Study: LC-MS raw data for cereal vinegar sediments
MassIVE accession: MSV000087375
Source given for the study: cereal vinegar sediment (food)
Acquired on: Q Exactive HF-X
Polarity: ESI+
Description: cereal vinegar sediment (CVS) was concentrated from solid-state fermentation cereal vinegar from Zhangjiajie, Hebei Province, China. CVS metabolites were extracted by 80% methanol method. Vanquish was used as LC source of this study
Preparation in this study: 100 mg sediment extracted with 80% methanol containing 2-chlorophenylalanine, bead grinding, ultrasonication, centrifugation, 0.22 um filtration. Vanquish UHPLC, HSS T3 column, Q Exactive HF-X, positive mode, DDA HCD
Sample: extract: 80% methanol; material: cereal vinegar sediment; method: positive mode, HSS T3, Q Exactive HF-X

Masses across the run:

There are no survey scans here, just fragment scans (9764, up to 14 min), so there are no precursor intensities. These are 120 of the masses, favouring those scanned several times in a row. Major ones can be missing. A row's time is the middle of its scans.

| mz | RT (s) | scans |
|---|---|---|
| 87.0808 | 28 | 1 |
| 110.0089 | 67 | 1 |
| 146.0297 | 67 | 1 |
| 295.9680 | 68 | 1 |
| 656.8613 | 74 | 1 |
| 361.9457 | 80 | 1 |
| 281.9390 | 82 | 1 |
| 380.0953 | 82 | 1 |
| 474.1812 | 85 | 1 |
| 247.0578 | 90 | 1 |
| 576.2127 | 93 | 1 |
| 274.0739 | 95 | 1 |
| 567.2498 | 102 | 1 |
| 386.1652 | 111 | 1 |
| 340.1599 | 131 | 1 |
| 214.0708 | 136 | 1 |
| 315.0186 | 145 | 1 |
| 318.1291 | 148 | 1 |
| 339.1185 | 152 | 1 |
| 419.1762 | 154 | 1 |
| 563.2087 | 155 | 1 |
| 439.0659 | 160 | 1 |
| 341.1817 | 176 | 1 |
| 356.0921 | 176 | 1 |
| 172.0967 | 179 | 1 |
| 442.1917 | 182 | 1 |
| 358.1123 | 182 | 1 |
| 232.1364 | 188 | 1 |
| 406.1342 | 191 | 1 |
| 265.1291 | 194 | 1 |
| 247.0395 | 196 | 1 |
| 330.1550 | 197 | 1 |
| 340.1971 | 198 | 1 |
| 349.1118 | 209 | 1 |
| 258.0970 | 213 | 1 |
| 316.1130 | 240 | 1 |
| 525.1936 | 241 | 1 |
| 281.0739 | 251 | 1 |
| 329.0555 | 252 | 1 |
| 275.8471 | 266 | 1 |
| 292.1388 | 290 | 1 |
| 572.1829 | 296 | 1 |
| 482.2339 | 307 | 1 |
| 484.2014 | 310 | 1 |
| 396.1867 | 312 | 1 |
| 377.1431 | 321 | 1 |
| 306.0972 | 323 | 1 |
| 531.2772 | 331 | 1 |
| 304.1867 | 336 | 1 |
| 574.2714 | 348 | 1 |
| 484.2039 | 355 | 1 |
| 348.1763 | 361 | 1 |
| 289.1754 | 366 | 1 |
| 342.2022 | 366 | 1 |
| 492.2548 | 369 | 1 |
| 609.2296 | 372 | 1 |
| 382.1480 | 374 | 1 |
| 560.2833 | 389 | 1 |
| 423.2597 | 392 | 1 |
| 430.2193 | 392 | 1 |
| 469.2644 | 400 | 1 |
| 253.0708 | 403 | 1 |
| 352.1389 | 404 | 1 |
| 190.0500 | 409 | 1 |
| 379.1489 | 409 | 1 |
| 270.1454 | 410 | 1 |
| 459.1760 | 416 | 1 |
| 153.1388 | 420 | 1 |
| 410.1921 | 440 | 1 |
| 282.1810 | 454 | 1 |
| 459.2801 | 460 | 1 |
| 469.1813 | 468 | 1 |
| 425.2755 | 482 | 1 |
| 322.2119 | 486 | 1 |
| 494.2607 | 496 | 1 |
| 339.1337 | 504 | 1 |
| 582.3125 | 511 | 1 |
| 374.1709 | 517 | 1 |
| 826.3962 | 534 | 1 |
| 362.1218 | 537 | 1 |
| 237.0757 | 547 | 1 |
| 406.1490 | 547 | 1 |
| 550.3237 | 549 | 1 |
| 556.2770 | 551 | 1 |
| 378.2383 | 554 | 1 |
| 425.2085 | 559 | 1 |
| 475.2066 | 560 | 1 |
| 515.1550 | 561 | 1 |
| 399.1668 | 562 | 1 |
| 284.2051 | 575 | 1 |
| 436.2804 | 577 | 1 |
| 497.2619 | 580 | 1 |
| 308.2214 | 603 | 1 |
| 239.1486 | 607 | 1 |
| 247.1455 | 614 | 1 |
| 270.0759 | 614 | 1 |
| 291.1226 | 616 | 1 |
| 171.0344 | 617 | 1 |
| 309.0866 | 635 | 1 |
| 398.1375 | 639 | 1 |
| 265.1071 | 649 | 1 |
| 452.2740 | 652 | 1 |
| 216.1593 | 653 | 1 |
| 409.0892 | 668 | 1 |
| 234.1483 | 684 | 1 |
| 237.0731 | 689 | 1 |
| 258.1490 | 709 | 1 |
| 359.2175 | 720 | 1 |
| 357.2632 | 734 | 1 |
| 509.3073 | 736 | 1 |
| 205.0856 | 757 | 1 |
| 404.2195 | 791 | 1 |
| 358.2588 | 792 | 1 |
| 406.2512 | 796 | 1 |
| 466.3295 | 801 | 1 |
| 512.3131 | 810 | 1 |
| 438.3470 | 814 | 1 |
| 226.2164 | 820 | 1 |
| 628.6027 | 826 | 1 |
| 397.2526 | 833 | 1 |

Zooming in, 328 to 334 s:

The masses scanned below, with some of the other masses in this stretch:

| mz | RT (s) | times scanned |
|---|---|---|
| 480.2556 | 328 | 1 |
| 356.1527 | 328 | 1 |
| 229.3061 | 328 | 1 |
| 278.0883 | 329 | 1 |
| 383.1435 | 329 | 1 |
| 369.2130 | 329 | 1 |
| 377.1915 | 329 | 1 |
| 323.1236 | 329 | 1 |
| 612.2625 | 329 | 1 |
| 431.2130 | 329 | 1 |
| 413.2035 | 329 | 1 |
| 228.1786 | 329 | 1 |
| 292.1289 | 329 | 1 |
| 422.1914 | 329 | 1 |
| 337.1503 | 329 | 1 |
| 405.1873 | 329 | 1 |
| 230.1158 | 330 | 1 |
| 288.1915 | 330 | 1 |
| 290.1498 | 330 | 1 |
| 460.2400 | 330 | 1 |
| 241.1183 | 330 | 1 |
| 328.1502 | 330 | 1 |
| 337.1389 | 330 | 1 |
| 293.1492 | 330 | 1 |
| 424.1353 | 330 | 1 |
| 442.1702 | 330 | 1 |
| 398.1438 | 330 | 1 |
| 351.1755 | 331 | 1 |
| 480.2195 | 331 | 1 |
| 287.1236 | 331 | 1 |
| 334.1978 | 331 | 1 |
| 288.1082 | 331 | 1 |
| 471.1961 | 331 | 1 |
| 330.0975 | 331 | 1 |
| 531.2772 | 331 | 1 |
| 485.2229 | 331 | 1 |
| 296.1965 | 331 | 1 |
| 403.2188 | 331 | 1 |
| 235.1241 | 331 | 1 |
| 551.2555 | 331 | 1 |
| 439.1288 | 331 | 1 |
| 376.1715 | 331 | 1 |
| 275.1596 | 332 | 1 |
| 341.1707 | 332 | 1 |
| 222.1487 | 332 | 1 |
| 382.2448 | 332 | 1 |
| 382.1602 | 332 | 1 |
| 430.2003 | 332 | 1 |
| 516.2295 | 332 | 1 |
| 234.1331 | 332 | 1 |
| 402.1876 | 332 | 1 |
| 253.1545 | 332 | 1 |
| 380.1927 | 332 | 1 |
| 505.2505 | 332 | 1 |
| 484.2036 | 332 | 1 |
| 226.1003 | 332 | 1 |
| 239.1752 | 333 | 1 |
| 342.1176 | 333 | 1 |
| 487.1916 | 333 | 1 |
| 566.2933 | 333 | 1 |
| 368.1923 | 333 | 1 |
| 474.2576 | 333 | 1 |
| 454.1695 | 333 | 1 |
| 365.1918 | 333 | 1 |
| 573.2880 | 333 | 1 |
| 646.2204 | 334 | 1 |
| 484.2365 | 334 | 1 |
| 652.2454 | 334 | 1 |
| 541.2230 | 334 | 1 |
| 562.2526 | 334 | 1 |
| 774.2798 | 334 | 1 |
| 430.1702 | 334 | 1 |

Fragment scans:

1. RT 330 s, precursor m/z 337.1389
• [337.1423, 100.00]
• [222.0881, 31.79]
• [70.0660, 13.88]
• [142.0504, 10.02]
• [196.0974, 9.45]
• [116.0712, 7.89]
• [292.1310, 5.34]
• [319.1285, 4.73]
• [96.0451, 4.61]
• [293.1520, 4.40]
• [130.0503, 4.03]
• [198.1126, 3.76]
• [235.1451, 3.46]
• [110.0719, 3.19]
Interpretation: Ion formula probably C16H21N2O6+. This scan alone may not settle the call. (p = 0.69).
Fragment ions: m/z 70.0660 C4H8N+; m/z 96.0451 C5H6NO+; m/z 116.0712 C5H10NO2+; m/z 130.0503 C5H8NO3+; m/z 142.0504 C6H8NO3+ (C10H13NO3 lost); m/z 196.0974 C10H14NO3+ (C6H7NO3 lost); m/z 198.1126 C10H16NO3+ (C6H5NO3 lost); m/z 235.1451 C13H19N2O2+ (C3H2O4 lost); m/z 293.1520 C15H21N2O4+ (CO2 lost); m/z 337.1423 precursor

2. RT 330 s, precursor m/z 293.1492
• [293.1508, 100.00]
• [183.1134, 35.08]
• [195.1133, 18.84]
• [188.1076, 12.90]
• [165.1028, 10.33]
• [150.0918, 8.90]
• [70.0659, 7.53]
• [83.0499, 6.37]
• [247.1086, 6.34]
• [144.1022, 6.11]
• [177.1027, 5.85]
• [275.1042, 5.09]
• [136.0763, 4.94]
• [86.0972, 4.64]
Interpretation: Ion formula probably C15H21N2O4+. (p = 0.72).
Fragment ions: m/z 70.0659 C4H8N+; m/z 83.0499 C5H7O+; m/z 86.0972 C5H12N+; m/z 136.0763 C8H10NO+ (C7H11NO3 lost); m/z 144.1022 C7H14NO2+ (C8H7NO2 lost); m/z 150.0918 C9H12NO+ (C6H9NO3 lost); m/z 165.1028 C9H13N2O+ (C6H8O3 lost); m/z 177.1027 C10H13N2O+ (C5H8O3 lost); m/z 183.1134 C9H15N2O2+ (C6H6O2 lost); m/z 188.1076 C12H14NO+ (C3H7NO3 lost); m/z 195.1133 C10H15N2O2+ (C5H6O2 lost); m/z 247.1086 C13H15N2O3+ (C2H6O lost); m/z 293.1508 precursor

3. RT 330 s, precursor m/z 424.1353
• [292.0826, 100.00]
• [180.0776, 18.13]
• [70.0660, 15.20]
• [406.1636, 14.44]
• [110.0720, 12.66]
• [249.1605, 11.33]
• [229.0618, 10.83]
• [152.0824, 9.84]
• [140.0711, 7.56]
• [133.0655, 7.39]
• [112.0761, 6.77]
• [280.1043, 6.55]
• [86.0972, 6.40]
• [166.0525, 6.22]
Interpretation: Fragments with one fitting formula: 152.0824 C7H10N3O+, 140.0711 C7H10NO2+, 112.0761 C6H10NO+, 110.0720 C5H8N3+, 86.0972 C5H12N+, 70.0660 C4H8N+. Commonly read as 70.0660 (proline immonium), though other structures fit. Formula candidates: C18H22N3O9+ 0.29.

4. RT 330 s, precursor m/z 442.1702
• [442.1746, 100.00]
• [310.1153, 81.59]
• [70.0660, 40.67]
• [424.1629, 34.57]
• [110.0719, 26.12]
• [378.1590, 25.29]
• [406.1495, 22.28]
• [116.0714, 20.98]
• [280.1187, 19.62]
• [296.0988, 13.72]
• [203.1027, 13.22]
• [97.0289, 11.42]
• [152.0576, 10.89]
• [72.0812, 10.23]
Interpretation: Ion formula probably C20H28NO10+. This ion alone may not settle the call. (p = 0.67).
Fragment ions: m/z 70.0660 C4H8N+; m/z 72.0812 C4H10N+; m/z 97.0289 C5H5O2+; m/z 116.0714 C5H10NO2+; m/z 280.1187 C14H18NO5+ (C6H10O5 lost); m/z 296.0988 C10H18NO9+ (C10H10O lost); m/z 310.1153 C11H20NO9+ (C9H8O lost); m/z 424.1629 C20H26NO9+ (H2O lost); m/z 442.1746 precursor

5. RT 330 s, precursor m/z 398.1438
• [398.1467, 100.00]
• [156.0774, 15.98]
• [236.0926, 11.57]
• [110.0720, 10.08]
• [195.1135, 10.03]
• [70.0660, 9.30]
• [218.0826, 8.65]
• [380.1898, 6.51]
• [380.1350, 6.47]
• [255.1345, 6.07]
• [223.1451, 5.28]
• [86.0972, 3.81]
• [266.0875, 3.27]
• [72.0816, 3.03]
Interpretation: Neutral losses: H2O to 380.1350, C6H10O5 to 236.0926, C6H12O6 to 218.0826. Fragments with one fitting formula: 156.0774 C6H10N3O2+, 110.0720 C5H8N3+, 86.0972 C5H12N+, 72.0816 C4H10N+, 70.0660 C4H8N+. Commonly read as 110.0720 (histidine immonium), 86.0972 (leucine or isoleucine immonium), 70.0660 (proline immonium), though other structures fit. Formula candidates: C12H25N5O8P+ 0.10.

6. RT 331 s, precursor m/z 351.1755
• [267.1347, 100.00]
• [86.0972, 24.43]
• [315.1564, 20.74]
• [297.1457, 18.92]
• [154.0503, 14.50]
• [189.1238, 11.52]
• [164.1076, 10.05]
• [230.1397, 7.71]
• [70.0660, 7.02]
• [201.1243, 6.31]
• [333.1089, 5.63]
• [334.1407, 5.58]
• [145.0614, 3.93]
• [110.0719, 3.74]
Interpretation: Ion C14H27N2O8+, likely [M+H]+ of C14H26N2O8; structure open. (p = 0.98). Likely class: Carboxylic acids and derivatives.
Possible structures for C14H26N2O8 [M+H]+ (probability): CC(C)CC(NCC(=O)C(O)C(O)C(O)CO)C(=O)NCC(=O)O (in silico) 10%; CC(C)CC(NC(C=O)C(O)C(O)C(O)CO)C(=O)NCC(=O)O (in silico) 3%; something else 87%
Fragment ions: m/z 70.0660 C4H8N+; m/z 86.0972 C5H12N+; m/z 154.0503 C7H8NO3+; m/z 164.1076 C10H14NO+; m/z 189.1238 C8H17N2O3+ (C6H10O5 lost); m/z 201.1243 C9H17N2O3+ (C5H10O5 lost); m/z 230.1397 C11H20NO4+ (C3H7NO4 lost); m/z 267.1347 C13H19N2O4+; m/z 297.1457 C14H21N2O5+ (3 H2O lost); m/z 315.1564 C14H23N2O6+ (2 H2O lost)

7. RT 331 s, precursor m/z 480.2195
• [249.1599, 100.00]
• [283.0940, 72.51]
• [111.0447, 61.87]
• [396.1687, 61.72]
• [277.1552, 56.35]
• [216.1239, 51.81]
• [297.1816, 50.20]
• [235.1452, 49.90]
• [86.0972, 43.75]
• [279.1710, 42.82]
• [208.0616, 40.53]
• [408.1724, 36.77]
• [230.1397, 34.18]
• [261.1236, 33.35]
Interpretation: Fragments with one fitting formula: 111.0447 C6H7O2+, 86.0972 C5H12N+. Commonly read as 86.0972 (leucine or isoleucine immonium), though other structures fit.

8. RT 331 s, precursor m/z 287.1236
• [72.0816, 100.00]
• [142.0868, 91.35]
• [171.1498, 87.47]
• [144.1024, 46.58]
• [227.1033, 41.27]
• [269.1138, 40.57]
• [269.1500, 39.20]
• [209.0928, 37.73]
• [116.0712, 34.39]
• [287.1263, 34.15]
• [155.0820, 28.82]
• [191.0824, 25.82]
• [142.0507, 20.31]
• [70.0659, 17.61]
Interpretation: Composition C12H19N2O6+; not identified further. (p = 0.97).
Fragment ions: m/z 70.0659 C4H8N+; m/z 72.0816 C4H10N+; m/z 116.0712 C5H10NO2+ (C7H9NO4 lost); m/z 142.0507 C6H8NO3+ (C6H11NO3 lost); m/z 142.0868 C7H12NO2+ (C5H7NO4 lost); m/z 144.1024 C7H14NO2+ (C5H5NO4 lost); m/z 155.0820 C7H11N2O2+ (C5H8O4 lost); m/z 171.1498 C9H19N2O+ (C3O5 lost); m/z 191.0824 C10H11N2O2+; m/z 209.0928 C10H13N2O3+ (C2H6O3 lost); m/z 227.1033 C10H15N2O4+ (C2H4O2 lost); m/z 269.1138 C12H17N2O5+ (H2O lost); m/z 287.1263 precursor

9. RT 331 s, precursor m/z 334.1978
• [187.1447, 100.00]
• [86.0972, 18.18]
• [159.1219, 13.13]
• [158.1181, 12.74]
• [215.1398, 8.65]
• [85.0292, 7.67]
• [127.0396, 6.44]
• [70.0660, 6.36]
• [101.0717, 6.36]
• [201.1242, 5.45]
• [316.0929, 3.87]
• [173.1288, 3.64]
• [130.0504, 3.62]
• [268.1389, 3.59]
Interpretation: Ion C14H28N3O6+, likely [M+H]+ of C14H27N3O6; structure open. (p = 1.00).
Fragment ions: m/z 70.0660 C4H8N+; m/z 85.0292 C4H5O2+; m/z 86.0972 C5H12N+; m/z 101.0717 C4H9N2O+; m/z 127.0396 C6H7O3+; m/z 158.1181 C8H16NO2+ (C6H12N2O4 lost); m/z 187.1447 C9H19N2O2+ (C5H9NO4 lost); m/z 201.1242 C9H17N2O3+ (C5H11NO3 lost); m/z 215.1398 C10H19N2O3+ (C4H9NO3 lost)

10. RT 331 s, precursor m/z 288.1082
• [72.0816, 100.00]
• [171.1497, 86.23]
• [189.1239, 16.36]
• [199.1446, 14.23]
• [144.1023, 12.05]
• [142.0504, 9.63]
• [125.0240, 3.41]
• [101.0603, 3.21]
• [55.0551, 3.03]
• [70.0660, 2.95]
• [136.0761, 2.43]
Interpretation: Ion formula probably C12H18NO7+. Some main peaks are unassigned, so the spectrum may be mixed.

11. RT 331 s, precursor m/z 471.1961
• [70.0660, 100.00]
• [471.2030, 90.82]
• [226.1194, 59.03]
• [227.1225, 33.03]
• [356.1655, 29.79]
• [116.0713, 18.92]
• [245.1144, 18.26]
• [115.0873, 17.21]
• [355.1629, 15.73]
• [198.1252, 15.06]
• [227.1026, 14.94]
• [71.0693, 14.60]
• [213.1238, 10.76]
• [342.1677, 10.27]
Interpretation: Fragments with one fitting formula: 116.0713 C5H10NO2+, 115.0873 C5H11N2O+, 70.0660 C4H8N+. Commonly read as 70.0660 (proline immonium), though other structures fit.

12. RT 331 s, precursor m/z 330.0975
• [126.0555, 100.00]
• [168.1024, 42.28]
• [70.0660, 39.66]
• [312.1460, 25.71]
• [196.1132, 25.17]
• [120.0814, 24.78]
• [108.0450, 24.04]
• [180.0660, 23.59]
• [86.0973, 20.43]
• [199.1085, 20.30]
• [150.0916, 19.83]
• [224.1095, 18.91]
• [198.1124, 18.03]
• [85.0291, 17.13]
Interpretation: Formula candidates: C17H16NO6+ 0.71. If right, neutral C17H15NO6, [M+H]+. Assuming C17H16NO6+: assigned ions: 196.1132 C14H14N+, 180.0660 C9H10NO3+, 150.0916 C9H12NO+, 126.0555 C6H8NO2+, 120.0814 C8H10N+, 108.0450 C6H6NO+, 85.0291 C4H5O2+, 70.0660 C4H8N+.

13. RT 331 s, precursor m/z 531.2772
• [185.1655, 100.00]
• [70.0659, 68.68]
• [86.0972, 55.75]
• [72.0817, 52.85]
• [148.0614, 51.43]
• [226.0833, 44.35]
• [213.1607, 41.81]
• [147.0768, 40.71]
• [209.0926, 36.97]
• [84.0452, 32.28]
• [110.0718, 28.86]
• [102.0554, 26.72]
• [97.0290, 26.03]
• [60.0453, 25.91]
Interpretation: Ion formula probably C22H39N6O9+. This spectrum alone may not be enough to confirm it. (p = 0.62).
Fragment ions: m/z 60.0453 C2H6NO+; m/z 70.0659 C4H8N+; m/z 72.0817 C4H10N+; m/z 84.0452 C4H6NO+; m/z 86.0972 C5H12N+; m/z 97.0290 C5H5O2+; m/z 102.0554 C4H8NO2+; m/z 110.0718 C5H8N3+; m/z 147.0768 C5H11N2O3+; m/z 148.0614 C5H10NO4+; m/z 185.1655 C10H21N2O+; m/z 209.0926 C10H13N2O3+; m/z 213.1607 C11H21N2O2+; m/z 226.0833 C9H12N3O4+

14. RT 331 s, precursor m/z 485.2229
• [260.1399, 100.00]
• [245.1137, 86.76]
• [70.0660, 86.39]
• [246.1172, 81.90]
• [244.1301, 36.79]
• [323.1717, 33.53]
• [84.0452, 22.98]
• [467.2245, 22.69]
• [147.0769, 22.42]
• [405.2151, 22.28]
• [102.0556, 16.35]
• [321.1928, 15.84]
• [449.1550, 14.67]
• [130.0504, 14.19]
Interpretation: Neutral losses: C6H10O5 to 323.1717. Fragments with one fitting formula: 147.0769 C5H11N2O3+, 130.0504 C5H8NO3+, 102.0556 C4H8NO2+, 84.0452 C4H6NO+, 70.0660 C4H8N+. Commonly read as 84.0452 (glutamate or glutamine fragment), 70.0660 (proline immonium), though other structures fit.

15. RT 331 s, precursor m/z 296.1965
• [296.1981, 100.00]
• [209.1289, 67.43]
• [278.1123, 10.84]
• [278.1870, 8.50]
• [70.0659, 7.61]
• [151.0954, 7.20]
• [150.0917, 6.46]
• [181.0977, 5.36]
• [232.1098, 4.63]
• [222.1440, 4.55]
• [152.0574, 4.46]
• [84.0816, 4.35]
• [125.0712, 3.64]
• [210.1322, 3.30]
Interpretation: Ion C15H26N3O3+; neutral C15H25N3O3, RDBE 5; structure open.
Fragment ions: m/z 70.0659 C4H8N+; m/z 84.0816 C5H10N+; m/z 125.0712 C6H9N2O+ (C9H17NO2 lost); m/z 150.0917 C9H12NO+ (C6H14N2O2 lost); m/z 181.0977 C9H13N2O2+ (C6H13NO lost); m/z 209.1289 C11H17N2O2+ (C4H9NO lost); m/z 278.1870 C15H24N3O2+ (H2O lost); m/z 296.1981 precursor

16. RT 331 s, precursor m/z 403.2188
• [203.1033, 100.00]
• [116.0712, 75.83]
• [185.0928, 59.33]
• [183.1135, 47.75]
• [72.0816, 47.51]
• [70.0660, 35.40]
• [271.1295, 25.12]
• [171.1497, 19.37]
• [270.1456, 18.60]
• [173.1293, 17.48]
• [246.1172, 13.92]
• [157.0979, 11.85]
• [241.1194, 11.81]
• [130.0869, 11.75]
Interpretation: Ion C17H31N4O7+, likely [M+H]+ of C17H30N4O7; structure open. (p = 1.00).
Fragment ions: m/z 70.0660 C4H8N+; m/z 72.0816 C4H10N+; m/z 116.0712 C5H10NO2+; m/z 130.0869 C6H12NO2+; m/z 157.0979 C7H13N2O2+; m/z 171.1497 C9H19N2O+; m/z 173.1293 C8H17N2O2+; m/z 183.1135 C9H15N2O2+; m/z 185.0928 C8H13N2O3+; m/z 203.1033 C8H15N2O4+; m/z 241.1194 C11H17N2O4+ (C6H14N2O3 lost); m/z 270.1456 C12H20N3O4+ (C5H11NO3 lost); m/z 271.1295 C12H19N2O5+ (C5H12N2O2 lost)

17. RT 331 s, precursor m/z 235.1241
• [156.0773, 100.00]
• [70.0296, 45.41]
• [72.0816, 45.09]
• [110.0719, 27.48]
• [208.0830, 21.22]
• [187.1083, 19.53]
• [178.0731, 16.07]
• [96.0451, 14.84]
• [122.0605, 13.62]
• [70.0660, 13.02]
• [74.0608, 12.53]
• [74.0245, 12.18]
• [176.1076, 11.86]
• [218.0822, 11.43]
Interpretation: Fragments with one fitting formula: 74.0608 C3H8NO+, 74.0245 C2H4NO2+, 72.0816 C4H10N+, 70.0660 C4H8N+, 70.0296 C3H4NO+.

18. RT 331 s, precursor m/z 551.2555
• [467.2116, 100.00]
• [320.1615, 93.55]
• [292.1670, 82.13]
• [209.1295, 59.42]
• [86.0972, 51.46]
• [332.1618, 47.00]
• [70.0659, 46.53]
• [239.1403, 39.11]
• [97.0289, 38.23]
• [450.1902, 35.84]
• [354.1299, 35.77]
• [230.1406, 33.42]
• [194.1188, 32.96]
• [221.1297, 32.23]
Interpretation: Fragments with one fitting formula: 97.0289 C5H5O2+, 86.0972 C5H12N+, 70.0659 C4H8N+. Commonly read as 86.0972 (leucine or isoleucine immonium), 70.0659 (proline immonium), though other structures fit.

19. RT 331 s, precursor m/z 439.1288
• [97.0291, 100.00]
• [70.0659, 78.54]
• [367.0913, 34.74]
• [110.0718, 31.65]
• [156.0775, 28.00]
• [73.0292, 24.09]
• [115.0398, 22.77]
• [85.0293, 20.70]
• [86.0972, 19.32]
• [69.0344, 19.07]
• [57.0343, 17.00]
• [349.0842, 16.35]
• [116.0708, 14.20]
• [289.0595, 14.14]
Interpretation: Fragments with one fitting formula: 156.0775 C6H10N3O2+, 116.0708 C5H10NO2+, 115.0398 C5H7O3+, 110.0718 C5H8N3+, 97.0291 C5H5O2+, 86.0972 C5H12N+, 85.0293 C4H5O2+, 73.0292 C3H5O2+, 70.0659 C4H8N+, 69.0344 C4H5O+, 57.0343 C3H5O+. Commonly read as 110.0718 (histidine immonium), 86.0972 (leucine or isoleucine immonium), 70.0659 (proline immonium), though other structures fit.

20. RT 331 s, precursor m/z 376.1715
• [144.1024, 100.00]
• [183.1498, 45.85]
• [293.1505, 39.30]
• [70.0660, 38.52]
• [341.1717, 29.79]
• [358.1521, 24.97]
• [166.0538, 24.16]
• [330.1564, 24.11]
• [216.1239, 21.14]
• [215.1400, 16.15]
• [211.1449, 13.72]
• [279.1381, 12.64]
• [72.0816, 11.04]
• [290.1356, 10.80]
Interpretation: Fragments with one fitting formula: 144.1024 C7H14NO2+, 72.0816 C4H10N+, 70.0660 C4H8N+. Commonly read as 70.0660 (proline immonium), though other structures fit. Formula candidates: C15H26N3O8+ 0.44.

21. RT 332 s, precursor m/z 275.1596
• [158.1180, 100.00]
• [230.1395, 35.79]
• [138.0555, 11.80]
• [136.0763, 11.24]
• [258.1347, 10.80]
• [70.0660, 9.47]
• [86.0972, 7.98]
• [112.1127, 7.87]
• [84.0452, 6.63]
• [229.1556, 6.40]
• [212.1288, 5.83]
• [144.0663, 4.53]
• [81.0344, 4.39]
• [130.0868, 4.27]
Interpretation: Composition C12H23N2O5+; not identified further. (p = 1.00).
Fragment ions: m/z 70.0660 C4H8N+; m/z 81.0344 C5H5O+ (C7H18N2O4 lost); m/z 84.0452 C4H6NO+ (C8H17NO4 lost); m/z 86.0972 C5H12N+ (C7H11NO5 lost); m/z 112.1127 C7H14N+ (C5H9NO5 lost); m/z 130.0868 C6H12NO2+ (C6H11NO3 lost); m/z 136.0763 C8H10NO+; m/z 138.0555 C7H8NO2+; m/z 144.0663 C6H10NO3+ (C6H13NO2 lost); m/z 158.1180 C8H16NO2+ (C4H7NO3 lost); m/z 212.1288 C11H18NO3+ (CH5NO2 lost); m/z 229.1556 C11H21N2O3+ (CH2O2 lost); m/z 230.1395 C11H20NO4+ (CH3NO lost); m/z 258.1347 C12H20NO5+ (NH3 lost)

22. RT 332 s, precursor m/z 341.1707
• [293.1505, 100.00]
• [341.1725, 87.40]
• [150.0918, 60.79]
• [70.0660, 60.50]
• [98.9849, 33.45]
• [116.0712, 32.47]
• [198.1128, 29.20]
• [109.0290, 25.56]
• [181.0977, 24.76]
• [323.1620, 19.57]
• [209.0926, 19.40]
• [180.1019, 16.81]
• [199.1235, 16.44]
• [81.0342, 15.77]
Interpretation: Tentatively Miridesap, O=C(O)C1CCCN1C(=O)CCCCC(=O)N1CCCC1C(=O)O (C16H24N2O6, [M+H]+). (p = 0.56).
Possible structures for C16H24N2O6 [M+H]+ (probability): Miridesap, O=C(O)C1CCCN1C(=O)CCCCC(=O)N1CCCC1C(=O)O 56%; CCC(C)C(NC(=O)C1OC1C(C)=O)C(=O)N1CCCC1C(=O)O 4%; something else 40%
Fragment ions: m/z 70.0660 C4H8N+; m/z 81.0342 C5H5O+; m/z 109.0290 C6H5O2+; m/z 116.0712 C5H10NO2+; m/z 150.0918 C9H12NO+ (C7H13NO5 lost); m/z 180.1019 C10H14NO2+ (C6H11NO4 lost); m/z 181.0977 C9H13N2O2+ (C7H12O4 lost); m/z 198.1128 C10H16NO3+ (C6H9NO3 lost); m/z 199.1235 C13H15N2+; m/z 209.0926 C10H13N2O3+ (C6H12O3 lost); m/z 293.1505 C15H21N2O4+ (CH4O2 lost); m/z 323.1620 C16H23N2O5+ (H2O lost); m/z 341.1725 precursor

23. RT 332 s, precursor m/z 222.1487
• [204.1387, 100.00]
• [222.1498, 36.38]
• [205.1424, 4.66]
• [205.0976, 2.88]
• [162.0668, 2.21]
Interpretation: Composition C13H20NO2+; not identified further. (p = 0.98).
Fragment ions: m/z 204.1387 C13H18NO+ (H2O lost); m/z 222.1498 precursor

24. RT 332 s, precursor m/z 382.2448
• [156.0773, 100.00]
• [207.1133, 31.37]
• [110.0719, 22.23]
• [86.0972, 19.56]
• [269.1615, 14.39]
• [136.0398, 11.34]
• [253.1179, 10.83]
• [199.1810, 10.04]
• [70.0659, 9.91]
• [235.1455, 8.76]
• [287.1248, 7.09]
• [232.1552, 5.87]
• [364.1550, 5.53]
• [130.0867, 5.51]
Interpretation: Tentatively CCC(C)C(NC(=O)C(Cc1cnc[nH]1)NC(=O)C(N)CC(C)C)C(=O)O or a related isomer (C18H31N5O4, [M+H]+). (p = 0.50).
Fragment ions: m/z 70.0659 C4H8N+; m/z 86.0972 C5H12N+; m/z 110.0719 C5H8N3+; m/z 130.0867 C6H12NO2+; m/z 136.0398 C7H6NO2+; m/z 156.0773 C6H10N3O2+; m/z 199.1810 C11H23N2O+ (C7H9N3O3 lost); m/z 207.1133 C11H15N2O2+ (C7H17N3O2 lost); m/z 232.1552 C11H22NO4+ (C7H10N4 lost); m/z 235.1455 C13H19N2O2+ (C5H13N3O2 lost); m/z 253.1179 C10H15N5O3+•; m/z 269.1615 C12H21N4O3+ (C6H11NO lost)

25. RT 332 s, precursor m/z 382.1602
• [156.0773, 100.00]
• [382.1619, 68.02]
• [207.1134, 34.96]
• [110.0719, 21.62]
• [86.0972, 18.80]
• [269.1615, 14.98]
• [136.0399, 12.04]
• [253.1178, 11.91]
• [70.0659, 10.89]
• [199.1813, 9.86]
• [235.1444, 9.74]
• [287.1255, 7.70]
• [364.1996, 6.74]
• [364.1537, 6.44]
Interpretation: Neutral losses: C5H7NO3 to 253.1178. Fragments with one fitting formula: 156.0773 C6H10N3O2+, 110.0719 C5H8N3+, 86.0972 C5H12N+, 70.0659 C4H8N+. Commonly read as 110.0719 (histidine immonium), 86.0972 (leucine or isoleucine immonium), though other structures fit.

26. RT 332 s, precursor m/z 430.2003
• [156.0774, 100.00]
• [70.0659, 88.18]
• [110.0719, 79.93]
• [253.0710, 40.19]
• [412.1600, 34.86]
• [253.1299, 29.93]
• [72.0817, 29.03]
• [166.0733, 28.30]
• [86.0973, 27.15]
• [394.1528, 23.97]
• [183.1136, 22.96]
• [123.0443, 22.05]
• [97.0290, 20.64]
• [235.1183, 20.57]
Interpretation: Fragments with one fitting formula: 166.0733 C6H8N5O+, 156.0774 C6H10N3O2+, 123.0443 C7H7O2+, 110.0719 C5H8N3+, 97.0290 C5H5O2+, 86.0973 C5H12N+, 72.0817 C4H10N+, 70.0659 C4H8N+. Commonly read as 110.0719 (histidine immonium), 86.0973 (leucine or isoleucine immonium), 70.0659 (proline immonium), though other structures fit.

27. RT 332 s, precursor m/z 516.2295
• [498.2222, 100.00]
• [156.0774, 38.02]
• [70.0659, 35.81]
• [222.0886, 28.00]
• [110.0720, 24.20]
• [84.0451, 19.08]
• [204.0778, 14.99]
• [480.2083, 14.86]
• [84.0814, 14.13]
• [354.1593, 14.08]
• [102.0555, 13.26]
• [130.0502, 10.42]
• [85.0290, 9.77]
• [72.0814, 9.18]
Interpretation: Neutral losses: H2O to 498.2222. Formula candidates: C21H34N5O10+ 0.64. If right, neutral C21H33N5O10, [M+H]+. Assuming C21H34N5O10+: fragment formulas: 498.2222 C21H32N5O9+, 222.0886 C10H12N3O3+, 204.0778 C10H10N3O2+, 156.0774 C6H10N3O2+, 130.0502 C5H8NO3+, 110.0720 C5H8N3+, 102.0555 C4H8NO2+, 85.0290 C4H5O2+, 84.0814 C5H10N+, 84.0451 C4H6NO+, 72.0814 C4H10N+, 70.0659 C4H8N+.

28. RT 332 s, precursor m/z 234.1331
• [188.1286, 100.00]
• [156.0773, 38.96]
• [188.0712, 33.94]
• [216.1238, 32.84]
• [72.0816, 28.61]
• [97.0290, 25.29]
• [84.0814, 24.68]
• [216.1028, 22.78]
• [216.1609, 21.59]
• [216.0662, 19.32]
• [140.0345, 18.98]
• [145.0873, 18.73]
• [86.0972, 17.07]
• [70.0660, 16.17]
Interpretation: Ion C10H20NO5+, likely [M+H]+ of C10H19NO5; structure open. (p = 0.97). Likely class: Carboxylic acids and derivatives.
Fragment ions: m/z 70.0660 C4H8N+ (C6H12O5 lost); m/z 72.0816 C4H10N+ (C6H10O5 lost); m/z 84.0814 C5H10N+ (C5H10O5 lost); m/z 86.0972 C5H12N+ (C5H8O5 lost); m/z 97.0290 C5H5O2+; m/z 145.0873 C7H13O3+ (C3H7NO2 lost); m/z 188.1286 C9H18NO3+ (CH2O2 lost); m/z 216.1238 C10H18NO4+ (H2O lost)

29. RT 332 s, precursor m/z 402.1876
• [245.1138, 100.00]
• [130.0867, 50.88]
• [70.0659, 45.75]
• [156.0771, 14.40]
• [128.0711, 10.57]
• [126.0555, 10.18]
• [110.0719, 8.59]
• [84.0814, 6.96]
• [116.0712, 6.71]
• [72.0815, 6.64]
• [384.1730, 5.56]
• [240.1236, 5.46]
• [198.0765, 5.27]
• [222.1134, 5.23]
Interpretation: Ion formula probably C17H28N3O8+. (p = 0.57).
Fragment ions: m/z 70.0659 C4H8N+; m/z 72.0815 C4H10N+; m/z 84.0814 C5H10N+; m/z 110.0719 C5H8N3+; m/z 116.0712 C5H10NO2+; m/z 126.0555 C6H8NO2+; m/z 128.0711 C6H10NO2+; m/z 130.0867 C6H12NO2+; m/z 156.0771 C6H10N3O2+; m/z 198.0765 C9H12NO4+; m/z 222.1134 C12H16NO3+ (C5H12N2O5 lost); m/z 240.1236 C12H18NO4+ (C5H10N2O4 lost); m/z 245.1138 C10H17N2O5+ (C7H11NO3 lost)

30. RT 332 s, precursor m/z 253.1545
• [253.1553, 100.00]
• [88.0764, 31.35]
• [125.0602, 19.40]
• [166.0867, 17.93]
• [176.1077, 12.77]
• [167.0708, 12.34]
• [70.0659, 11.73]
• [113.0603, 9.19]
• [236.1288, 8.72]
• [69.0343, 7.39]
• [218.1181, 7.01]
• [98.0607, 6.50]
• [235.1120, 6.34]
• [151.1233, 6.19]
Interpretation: Composition C13H21N2O3+; not identified further. This scan alone may not settle the call. (p = 0.93).
Fragment ions: m/z 69.0343 C4H5O+ (C9H16N2O2 lost); m/z 70.0659 C4H8N+ (C9H13NO3 lost); m/z 88.0764 C4H10NO+ (C9H11NO2 lost); m/z 98.0607 C5H8NO+ (C8H13NO2 lost); m/z 113.0603 C6H9O2+ (C7H12N2O lost); m/z 125.0602 C7H9O2+ (C6H12N2O lost); m/z 151.1233 C9H15N2+ (C4H6O3 lost); m/z 166.0867 C9H12NO2+ (C4H9NO lost); m/z 167.0708 C9H11O3+ (C4H10N2 lost); m/z 176.1077 C11H14NO+ (C2H7NO2 lost); m/z 218.1181 C13H16NO2+ (H2O + NH3 lost); m/z 236.1288 C13H18NO3+ (NH3 lost); m/z 253.1553 precursor

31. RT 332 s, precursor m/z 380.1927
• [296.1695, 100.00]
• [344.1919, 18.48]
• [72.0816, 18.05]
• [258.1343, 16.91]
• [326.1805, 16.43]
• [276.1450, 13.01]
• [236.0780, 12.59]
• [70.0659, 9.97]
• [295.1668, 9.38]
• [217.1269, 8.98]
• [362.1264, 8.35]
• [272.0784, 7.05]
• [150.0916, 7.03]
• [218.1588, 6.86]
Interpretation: Fragments with one fitting formula: 72.0816 C4H10N+, 70.0659 C4H8N+.

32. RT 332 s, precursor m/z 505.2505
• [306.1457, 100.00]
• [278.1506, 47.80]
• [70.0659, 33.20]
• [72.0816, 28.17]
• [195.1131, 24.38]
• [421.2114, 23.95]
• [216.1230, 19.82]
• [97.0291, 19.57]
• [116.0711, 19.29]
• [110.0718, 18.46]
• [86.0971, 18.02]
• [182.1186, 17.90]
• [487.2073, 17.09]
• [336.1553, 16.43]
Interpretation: Fragments with one fitting formula: 116.0711 C5H10NO2+, 110.0718 C5H8N3+, 97.0291 C5H5O2+, 86.0971 C5H12N+, 72.0816 C4H10N+, 70.0659 C4H8N+. Commonly read as 110.0718 (histidine immonium), 86.0971 (leucine or isoleucine immonium), 70.0659 (proline immonium), though other structures fit.

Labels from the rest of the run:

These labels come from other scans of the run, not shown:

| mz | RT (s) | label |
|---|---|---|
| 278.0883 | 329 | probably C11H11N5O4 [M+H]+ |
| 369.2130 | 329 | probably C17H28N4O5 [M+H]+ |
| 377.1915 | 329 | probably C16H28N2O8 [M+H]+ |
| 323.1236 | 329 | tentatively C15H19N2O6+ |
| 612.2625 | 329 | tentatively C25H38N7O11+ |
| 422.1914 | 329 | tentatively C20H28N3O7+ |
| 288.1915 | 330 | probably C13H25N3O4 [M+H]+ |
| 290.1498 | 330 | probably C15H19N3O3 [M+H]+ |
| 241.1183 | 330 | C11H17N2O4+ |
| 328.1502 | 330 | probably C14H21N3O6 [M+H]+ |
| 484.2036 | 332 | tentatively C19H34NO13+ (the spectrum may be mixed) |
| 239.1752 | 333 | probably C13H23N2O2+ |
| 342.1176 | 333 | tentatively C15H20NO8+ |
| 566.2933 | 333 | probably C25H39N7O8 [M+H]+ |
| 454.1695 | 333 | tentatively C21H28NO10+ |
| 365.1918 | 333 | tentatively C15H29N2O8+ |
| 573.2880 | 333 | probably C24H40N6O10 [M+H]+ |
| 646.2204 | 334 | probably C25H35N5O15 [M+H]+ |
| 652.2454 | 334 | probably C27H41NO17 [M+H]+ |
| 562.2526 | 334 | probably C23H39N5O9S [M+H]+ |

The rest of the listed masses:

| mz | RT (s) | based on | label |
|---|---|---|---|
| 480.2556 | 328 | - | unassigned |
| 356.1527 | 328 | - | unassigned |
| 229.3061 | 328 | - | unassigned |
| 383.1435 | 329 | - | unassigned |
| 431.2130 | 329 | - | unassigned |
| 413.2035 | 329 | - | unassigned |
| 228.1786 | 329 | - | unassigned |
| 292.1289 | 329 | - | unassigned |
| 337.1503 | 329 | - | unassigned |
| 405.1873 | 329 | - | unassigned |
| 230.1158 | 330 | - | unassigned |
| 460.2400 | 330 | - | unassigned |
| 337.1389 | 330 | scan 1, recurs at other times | tentatively C16H21N2O6+ (perhaps background, or a peak's tail) |
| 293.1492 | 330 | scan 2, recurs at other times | tentatively C15H21N2O4+ (perhaps background, or a peak's tail) |
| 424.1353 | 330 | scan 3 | unassigned |
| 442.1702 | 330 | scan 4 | tentatively C20H28NO10+ |
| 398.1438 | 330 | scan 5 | unassigned |
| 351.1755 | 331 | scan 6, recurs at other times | probably C14H26N2O8 [M+H]+ (perhaps background, or a peak's tail) |
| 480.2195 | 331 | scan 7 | unassigned |
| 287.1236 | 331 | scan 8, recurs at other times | C12H19N2O6+ (perhaps background, or a peak's tail) |
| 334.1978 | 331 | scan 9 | probably C14H27N3O6 [M+H]+ |
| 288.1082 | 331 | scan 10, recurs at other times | tentatively C12H18NO7+ (the spectrum may be mixed) (perhaps background, or a peak's tail) |
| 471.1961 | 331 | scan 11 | unassigned |
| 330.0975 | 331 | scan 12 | unassigned |
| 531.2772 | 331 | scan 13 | tentatively C22H39N6O9+ |
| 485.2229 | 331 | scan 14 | unassigned |
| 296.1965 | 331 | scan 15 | C15H26N3O3+ |
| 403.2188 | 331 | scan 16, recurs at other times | probably C17H30N4O7 [M+H]+ (perhaps background, or a peak's tail) |
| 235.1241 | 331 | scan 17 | unassigned |
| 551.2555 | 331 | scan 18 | unassigned |
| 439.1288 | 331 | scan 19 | unassigned |
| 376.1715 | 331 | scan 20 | unassigned |
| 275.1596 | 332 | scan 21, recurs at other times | C12H23N2O5+ (perhaps background, or a peak's tail) |
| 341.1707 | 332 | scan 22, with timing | tentatively Miridesap, C16H24N2O6 [M+H]+, though it may just be [M+H-2H2O]+ of the molecule that gives 377.1915 (C16H28N2O8) |
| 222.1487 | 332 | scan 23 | C13H20NO2+ |
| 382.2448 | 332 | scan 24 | tentatively CCC(C)C(NC(=O)C(Cc1cnc[nH]1)NC(=O)C(N)CC(C)C)C(=O)O or an isomer, C18H31N5O4 [M+H]+ |
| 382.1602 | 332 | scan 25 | unassigned |
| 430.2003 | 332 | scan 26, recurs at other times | unassigned (perhaps background, or a peak's tail) |
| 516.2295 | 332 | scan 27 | unassigned |
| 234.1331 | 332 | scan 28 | probably C10H19NO5 [M+H]+ |
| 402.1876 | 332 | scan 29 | tentatively C17H28N3O8+ |
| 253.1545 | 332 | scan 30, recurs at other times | probably C13H21N2O3+ (perhaps background, or a peak's tail) |
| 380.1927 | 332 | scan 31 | unassigned |
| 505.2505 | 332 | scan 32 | unassigned |
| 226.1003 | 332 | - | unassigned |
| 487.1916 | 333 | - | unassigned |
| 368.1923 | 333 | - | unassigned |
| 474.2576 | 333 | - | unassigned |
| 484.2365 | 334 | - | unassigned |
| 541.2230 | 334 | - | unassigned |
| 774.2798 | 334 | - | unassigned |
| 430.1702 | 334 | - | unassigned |